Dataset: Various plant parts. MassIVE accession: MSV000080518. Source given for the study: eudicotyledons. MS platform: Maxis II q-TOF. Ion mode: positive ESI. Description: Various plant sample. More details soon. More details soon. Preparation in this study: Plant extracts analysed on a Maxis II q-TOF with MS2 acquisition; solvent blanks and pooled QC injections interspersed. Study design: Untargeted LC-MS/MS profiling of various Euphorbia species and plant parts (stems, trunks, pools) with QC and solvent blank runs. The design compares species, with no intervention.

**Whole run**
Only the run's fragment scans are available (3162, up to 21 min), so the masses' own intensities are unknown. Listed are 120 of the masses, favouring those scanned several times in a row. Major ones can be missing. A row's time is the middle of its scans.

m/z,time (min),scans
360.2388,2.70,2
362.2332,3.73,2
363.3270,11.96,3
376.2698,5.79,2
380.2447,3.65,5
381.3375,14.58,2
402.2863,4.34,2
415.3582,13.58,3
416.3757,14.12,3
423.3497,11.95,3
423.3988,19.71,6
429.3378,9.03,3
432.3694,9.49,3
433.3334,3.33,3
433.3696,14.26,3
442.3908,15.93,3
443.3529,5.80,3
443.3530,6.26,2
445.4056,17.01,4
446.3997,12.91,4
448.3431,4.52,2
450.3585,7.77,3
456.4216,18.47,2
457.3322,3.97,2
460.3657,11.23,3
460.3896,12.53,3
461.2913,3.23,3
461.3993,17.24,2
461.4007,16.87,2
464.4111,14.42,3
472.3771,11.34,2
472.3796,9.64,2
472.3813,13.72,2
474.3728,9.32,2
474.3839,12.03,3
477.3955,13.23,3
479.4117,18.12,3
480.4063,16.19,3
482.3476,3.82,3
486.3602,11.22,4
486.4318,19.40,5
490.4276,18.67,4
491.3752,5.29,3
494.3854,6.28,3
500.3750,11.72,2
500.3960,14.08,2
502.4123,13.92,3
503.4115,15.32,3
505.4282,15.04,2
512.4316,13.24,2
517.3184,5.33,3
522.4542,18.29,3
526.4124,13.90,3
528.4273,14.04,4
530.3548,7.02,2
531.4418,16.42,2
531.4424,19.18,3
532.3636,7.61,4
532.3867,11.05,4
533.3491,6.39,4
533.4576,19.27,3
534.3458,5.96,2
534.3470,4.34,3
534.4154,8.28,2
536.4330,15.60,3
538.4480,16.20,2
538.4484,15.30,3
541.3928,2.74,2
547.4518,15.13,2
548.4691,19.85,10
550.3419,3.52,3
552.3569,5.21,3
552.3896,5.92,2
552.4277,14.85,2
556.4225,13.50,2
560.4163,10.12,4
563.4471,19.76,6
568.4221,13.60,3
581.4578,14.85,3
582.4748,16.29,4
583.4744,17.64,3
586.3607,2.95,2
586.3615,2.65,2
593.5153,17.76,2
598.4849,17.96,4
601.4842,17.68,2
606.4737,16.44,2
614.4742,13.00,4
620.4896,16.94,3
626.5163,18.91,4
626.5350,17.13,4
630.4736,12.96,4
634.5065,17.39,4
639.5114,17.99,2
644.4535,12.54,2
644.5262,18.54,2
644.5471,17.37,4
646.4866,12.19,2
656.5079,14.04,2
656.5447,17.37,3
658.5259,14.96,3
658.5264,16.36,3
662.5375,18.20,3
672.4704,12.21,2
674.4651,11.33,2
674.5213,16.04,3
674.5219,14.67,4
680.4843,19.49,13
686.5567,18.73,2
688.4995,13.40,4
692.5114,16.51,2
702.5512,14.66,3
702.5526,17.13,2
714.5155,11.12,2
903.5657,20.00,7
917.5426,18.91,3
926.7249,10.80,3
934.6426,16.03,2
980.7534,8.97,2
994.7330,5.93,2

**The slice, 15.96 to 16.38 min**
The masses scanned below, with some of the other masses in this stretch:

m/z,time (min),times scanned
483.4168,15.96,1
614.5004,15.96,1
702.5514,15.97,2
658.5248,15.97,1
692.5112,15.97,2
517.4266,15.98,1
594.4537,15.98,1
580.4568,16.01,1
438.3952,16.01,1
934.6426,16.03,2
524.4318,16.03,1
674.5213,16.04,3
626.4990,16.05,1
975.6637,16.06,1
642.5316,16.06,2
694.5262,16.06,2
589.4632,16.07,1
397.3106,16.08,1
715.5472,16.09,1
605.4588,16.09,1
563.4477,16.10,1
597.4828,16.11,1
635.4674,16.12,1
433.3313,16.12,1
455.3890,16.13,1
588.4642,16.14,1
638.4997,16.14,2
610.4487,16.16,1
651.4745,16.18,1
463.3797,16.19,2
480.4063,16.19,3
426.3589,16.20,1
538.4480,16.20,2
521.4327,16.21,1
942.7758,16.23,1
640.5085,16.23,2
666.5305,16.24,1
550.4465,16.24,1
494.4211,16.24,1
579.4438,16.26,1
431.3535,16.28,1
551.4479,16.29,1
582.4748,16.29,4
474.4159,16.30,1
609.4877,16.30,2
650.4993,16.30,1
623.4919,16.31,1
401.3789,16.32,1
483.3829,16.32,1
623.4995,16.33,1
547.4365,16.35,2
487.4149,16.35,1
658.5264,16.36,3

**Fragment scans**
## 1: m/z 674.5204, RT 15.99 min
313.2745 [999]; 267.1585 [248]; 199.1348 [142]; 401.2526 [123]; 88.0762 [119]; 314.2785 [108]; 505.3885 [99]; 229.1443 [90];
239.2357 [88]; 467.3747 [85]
C37H72NO9+; most likely C37H68O9 as [M+NH4]+. No structure assigned.

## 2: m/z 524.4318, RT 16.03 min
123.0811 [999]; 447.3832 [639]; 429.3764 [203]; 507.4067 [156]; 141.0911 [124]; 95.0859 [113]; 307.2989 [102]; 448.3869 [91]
C31H58NO5+; most likely C31H54O5 as [M+NH4]+. No structure assigned.

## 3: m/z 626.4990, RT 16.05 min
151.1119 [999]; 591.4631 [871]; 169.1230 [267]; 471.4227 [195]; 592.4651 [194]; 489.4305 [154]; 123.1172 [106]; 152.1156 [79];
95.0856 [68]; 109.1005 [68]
Losses from the precursor: H2O + NH3 to 591.4631. C36H68NO7+; most likely C36H64O7 as [M+NH4]+. No structure assigned.

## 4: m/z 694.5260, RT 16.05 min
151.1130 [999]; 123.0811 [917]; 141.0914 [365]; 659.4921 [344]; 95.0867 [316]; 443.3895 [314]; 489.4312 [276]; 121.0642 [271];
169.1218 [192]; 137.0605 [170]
Losses from the precursor: H2O + NH3 to 659.4921. By mass alone: 151.1130 C10H15O+, 95.0867 C7H11+.

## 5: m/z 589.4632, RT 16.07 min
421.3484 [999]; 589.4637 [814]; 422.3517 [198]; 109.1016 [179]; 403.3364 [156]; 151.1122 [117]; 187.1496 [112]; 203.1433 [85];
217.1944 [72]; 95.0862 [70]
Ion formula C40H61O3+; adduct and structure open.

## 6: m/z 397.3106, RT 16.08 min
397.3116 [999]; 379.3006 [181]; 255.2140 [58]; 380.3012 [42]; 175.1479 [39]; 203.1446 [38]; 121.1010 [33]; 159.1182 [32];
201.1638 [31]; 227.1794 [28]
Ion formula C27H41O2+; adduct and structure open.

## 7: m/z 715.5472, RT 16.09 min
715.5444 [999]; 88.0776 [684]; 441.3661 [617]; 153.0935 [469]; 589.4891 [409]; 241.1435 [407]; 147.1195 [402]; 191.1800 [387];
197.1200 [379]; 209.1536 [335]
Tentative composition C39H75N2O9+. This ion alone may not settle the call.

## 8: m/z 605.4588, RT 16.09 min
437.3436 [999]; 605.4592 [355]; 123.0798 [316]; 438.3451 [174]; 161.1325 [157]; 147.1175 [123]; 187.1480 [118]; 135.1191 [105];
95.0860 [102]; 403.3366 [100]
Tentative composition C40H61O4+.

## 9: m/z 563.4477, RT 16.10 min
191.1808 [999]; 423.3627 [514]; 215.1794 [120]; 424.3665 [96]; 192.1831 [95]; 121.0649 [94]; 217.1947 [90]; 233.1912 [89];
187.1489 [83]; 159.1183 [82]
Unassigned.

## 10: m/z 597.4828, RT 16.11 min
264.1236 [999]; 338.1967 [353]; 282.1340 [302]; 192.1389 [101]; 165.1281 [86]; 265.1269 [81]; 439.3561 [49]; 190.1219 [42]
Tentative composition C34H65N2O6+.

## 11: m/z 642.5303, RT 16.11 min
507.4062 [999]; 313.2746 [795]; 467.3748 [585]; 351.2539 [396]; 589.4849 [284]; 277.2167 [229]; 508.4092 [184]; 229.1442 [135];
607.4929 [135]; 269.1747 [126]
Losses from the precursor: H2O + NH3 to 607.4929. C37H72NO7+; most likely C37H68O7 as [M+NH4]+. No structure assigned.

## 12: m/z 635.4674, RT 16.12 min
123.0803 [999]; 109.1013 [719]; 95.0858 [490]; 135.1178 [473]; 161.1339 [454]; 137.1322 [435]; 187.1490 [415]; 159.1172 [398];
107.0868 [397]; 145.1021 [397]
By mass alone: 145.1021 C11H13+, 109.1013 C8H13+, 107.0868 C8H11+, 95.0858 C7H11+.

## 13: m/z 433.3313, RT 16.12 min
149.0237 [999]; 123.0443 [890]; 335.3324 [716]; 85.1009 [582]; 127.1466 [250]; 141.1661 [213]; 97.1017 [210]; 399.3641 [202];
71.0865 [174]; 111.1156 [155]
Ion formula C27H45O4+; adduct and structure open.

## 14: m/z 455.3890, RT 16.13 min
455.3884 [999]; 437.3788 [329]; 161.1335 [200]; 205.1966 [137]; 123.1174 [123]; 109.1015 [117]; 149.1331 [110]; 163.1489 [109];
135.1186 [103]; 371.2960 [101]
Ion formula C31H51O2+; adduct and structure open.

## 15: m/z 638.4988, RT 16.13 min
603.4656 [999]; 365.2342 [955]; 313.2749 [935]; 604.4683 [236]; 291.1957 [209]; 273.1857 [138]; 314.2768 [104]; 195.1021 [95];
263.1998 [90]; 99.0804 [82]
Losses from the precursor: H2O + NH3 to 603.4656. Tentative composition C37H68NO7+.

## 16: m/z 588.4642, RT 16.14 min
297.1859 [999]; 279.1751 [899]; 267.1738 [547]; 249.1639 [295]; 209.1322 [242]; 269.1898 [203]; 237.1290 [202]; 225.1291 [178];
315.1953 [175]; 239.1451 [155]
C36H62NO5+; most likely C36H58O5 as [M+NH4]+. No structure assigned.

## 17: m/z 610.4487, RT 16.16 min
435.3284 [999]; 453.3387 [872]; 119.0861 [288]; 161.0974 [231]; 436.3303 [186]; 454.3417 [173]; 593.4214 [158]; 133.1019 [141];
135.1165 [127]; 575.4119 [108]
Losses from the precursor: NH3 to 593.4214, H2O + NH3 to 575.4119. Tentative composition C36H61NNaO5+. This ion alone may not settle the call.

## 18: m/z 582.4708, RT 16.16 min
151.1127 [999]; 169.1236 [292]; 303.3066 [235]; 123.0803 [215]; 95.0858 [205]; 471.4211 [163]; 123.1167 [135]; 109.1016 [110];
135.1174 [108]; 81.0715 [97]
C34H64NO6+; most likely C34H60O6 as [M+NH4]+. No structure assigned.

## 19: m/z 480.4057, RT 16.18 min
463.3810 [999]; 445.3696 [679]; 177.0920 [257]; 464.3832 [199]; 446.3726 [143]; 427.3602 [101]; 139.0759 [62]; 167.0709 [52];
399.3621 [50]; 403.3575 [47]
Ion formula C29H54NO4+; adduct and structure open.

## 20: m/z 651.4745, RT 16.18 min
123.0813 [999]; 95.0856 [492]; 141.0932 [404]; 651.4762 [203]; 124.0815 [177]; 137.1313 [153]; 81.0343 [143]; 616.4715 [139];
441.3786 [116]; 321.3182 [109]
Tentative composition C40H63N2O5+. This ion alone may not settle the call.

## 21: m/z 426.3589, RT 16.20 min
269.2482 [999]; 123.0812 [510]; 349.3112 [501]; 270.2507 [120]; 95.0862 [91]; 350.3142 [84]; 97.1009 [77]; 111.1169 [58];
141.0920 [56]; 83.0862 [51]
C25H48NO4+; most likely C25H44O4 as [M+NH4]+. No structure assigned. Class: Fatty Acyls.

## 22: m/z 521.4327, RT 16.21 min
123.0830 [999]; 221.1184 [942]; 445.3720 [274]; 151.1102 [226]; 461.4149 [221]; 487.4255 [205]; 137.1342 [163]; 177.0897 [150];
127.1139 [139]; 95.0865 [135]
Tentative composition C31H57N2O4+. This scan alone may not settle the call.

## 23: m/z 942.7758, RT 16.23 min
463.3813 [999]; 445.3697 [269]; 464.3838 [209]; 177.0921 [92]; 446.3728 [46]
C58H104NO8+; most likely C29H50O4 as [2M+NH4]+. No structure assigned. This ion alone may not settle the call.

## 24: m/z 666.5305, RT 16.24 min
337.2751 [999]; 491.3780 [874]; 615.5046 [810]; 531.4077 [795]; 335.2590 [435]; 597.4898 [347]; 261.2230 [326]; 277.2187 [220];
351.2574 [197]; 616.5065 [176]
Tentative composition C39H72NO7+.

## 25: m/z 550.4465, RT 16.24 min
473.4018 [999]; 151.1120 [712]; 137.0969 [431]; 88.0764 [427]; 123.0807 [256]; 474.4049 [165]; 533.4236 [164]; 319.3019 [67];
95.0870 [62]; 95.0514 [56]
Tentative composition C33H60NO5+.

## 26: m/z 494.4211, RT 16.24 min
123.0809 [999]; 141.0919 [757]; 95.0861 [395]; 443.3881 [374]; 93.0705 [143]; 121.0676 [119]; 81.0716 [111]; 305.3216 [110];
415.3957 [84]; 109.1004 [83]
Tentative composition C30H56NO4+.

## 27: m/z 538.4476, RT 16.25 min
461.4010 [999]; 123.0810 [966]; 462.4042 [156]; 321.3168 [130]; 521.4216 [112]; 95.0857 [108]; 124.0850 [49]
C32H60NO5+; most likely C32H56O5 as [M+NH4]+. No structure assigned.

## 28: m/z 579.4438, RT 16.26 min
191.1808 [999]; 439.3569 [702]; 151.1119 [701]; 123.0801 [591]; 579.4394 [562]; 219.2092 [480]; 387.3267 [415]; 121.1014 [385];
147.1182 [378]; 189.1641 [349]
Tentative composition C38H59O4+.

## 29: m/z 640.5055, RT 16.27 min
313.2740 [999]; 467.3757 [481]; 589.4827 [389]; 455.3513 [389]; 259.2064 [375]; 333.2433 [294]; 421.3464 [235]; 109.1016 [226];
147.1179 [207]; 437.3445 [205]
By mass alone: 109.1016 C8H13+. Candidate ion formulas, none certain: C39H66N3O4+, score 0.13.

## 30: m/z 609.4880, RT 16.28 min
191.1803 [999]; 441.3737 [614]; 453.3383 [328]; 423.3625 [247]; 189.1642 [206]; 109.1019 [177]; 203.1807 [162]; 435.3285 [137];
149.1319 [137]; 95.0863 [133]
Ion formula C40H65O4+; adduct and structure open. Class: Prenol lipids.

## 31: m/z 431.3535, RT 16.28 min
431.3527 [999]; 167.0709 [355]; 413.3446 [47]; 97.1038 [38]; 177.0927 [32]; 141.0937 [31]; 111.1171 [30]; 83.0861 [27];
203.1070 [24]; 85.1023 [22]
Tentative composition C28H47O3+.

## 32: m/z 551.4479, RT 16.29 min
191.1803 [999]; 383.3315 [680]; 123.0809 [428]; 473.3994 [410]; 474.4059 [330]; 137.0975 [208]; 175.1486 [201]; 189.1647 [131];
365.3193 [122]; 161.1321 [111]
Losses from the precursor: C6H6 to 473.3994. By mass alone: 137.0975 C9H13O+. Candidate ion formulas, none certain: C37H59O3+, score 0.81.

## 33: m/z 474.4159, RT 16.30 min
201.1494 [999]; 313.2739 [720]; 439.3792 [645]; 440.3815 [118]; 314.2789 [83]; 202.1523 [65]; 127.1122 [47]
The fragments point to diacylglycerol: DG 8:0_16:0, C27H52O5, [M+NH4]+.

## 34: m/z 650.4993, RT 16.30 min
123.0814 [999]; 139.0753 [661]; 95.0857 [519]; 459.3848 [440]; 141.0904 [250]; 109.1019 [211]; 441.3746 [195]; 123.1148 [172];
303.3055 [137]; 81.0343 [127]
C38H68NO7+; most likely C38H64O7 as [M+NH4]+. No structure assigned.

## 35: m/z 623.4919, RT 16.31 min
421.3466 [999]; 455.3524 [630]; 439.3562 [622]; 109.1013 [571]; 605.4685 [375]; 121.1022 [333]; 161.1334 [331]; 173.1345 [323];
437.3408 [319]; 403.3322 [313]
By mass alone: 109.1013 C8H13+.

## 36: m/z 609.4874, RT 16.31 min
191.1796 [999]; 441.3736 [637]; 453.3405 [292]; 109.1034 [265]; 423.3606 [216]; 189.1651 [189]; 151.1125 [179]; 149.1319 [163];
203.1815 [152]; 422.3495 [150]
Ion formula C40H65O4+; adduct and structure open. Class: Prenol lipids.

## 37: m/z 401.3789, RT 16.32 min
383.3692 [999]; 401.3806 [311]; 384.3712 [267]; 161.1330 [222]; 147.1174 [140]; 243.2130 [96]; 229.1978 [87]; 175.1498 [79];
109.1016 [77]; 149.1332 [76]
Losses from the precursor: H2O to 383.3692. C28H49O+; most likely C28H48O as [M+H]+. No structure assigned.
Possible structures for C28H48O [M+H]+ (probability): CC(C)CCCC(C)C1(C)CCC2C3CC=C4CC(O)CCC4(C)C3CCC21C (0.06); Campesterol, CC(C)C(C)CCC(C)C1CCC2C3CC=C4CC(O)CCC4(C)C3CCC12C (0.06); none of these (0.88)

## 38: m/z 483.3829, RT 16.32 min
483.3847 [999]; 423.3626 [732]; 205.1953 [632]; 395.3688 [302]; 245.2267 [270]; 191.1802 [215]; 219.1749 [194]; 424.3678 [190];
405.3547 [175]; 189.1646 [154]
Losses from the precursor: C2H4O2 to 423.3626. C32H51O3+; most likely C32H50O3 as [M+H]+. No structure assigned.

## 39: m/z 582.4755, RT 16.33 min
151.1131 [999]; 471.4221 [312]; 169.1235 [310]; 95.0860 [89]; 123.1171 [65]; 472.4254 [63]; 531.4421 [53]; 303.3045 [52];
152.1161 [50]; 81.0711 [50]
C34H64NO6+; most likely C34H60O6 as [M+NH4]+. No structure assigned.

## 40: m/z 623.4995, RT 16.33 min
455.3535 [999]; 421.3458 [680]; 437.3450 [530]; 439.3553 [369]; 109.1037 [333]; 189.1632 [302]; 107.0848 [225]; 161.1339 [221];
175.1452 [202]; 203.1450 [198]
Ion formula C36H67N2O6+; adduct and structure open. This ion alone may not settle the call.

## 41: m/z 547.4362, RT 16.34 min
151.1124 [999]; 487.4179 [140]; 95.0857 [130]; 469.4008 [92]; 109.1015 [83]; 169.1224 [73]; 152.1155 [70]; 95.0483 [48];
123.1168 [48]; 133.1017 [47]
Losses from the precursor: C2H4O2 to 487.4179. C34H59O5+; most likely C34H58O5 as [M+H]+. No structure assigned.

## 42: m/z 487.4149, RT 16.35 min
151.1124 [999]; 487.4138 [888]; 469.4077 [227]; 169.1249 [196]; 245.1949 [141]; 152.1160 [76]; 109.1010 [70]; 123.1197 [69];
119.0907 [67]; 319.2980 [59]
By mass alone: 109.1010 C8H13+. Candidate ion formulas, none certain: C32H55O3+, score 0.94. The first would be C32H54O3 as [M+H]+.

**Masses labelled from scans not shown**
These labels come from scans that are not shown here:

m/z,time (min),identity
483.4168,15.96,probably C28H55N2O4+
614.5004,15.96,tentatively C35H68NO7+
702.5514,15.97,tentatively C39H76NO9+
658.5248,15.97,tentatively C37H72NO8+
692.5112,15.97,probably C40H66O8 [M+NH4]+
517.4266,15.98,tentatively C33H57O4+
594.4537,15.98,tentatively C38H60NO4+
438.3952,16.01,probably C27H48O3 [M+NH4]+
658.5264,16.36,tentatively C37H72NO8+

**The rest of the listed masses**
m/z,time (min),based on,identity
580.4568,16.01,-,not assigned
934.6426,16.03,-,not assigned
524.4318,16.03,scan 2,probably C31H54O5 [M+NH4]+
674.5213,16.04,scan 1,probably C37H68O9 [M+NH4]+
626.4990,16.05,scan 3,"probably C36H64O7 [M+NH4]+, in a PEG-type series, so probably a contaminant"
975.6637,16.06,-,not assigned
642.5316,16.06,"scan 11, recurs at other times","probably C37H68O7 [M+NH4]+ (perhaps background, or a peak's tail)"
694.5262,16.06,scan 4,not assigned
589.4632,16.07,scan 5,C40H61O3+
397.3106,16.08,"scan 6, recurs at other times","C27H41O2+ (perhaps background, or a peak's tail)"
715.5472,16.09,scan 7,tentatively C39H75N2O9+
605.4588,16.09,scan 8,tentatively C40H61O4+
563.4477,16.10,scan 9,not assigned
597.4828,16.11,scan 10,tentatively C34H65N2O6+
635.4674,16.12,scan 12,not assigned
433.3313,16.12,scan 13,C27H45O4+
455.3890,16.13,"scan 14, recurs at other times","C31H51O2+ (perhaps background, or a peak's tail)"
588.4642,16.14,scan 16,probably C36H58O5 [M+NH4]+
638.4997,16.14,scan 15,tentatively C37H68NO7+
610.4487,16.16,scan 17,tentatively C36H61NNaO5+
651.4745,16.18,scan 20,tentatively C40H63N2O5+
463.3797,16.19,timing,probably [M+H]+ of the molecule that gives 942.7758 (C29H50O4)
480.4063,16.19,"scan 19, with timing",probably [M+NH4]+ of the molecule that gives 942.7758 (C29H50O4)
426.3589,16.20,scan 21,probably C25H44O4 [M+NH4]+
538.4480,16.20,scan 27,"probably C32H56O5 [M+NH4]+, in a PEG-type series, so probably a contaminant"
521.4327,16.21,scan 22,tentatively C31H57N2O4+
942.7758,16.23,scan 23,probably C29H50O4 [2M+NH4]+
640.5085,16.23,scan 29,not assigned
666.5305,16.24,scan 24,tentatively C39H72NO7+
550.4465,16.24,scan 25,tentatively C33H60NO5+
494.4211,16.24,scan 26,"tentatively C30H56NO4+, in a PEG-type series, so probably a contaminant"
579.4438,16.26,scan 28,tentatively C38H59O4+
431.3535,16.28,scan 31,tentatively C28H47O3+
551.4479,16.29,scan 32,not assigned
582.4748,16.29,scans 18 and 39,"probably C34H60O6 [M+NH4]+, in a PEG-type series, so probably a contaminant"
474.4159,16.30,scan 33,"DG 8:0_16:0, C27H52O5 [M+NH4]+"
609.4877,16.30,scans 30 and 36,C40H65O4+
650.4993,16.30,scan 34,probably C38H64O7 [M+NH4]+
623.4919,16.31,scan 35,not assigned
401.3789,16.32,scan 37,probably C28H48O [M+H]+
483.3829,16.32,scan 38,probably C32H50O3 [M+H]+
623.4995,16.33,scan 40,probably C36H67N2O6+
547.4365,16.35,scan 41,probably C34H58O5 [M+H]+
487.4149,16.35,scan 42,not assigned

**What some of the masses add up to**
- At 16.23 min, 3 masses probably come from one molecule, C29H50O4: 942.7758 [2M+NH4]+, 463.3797 [M+H]+ and 480.4063 [M+NH4]+.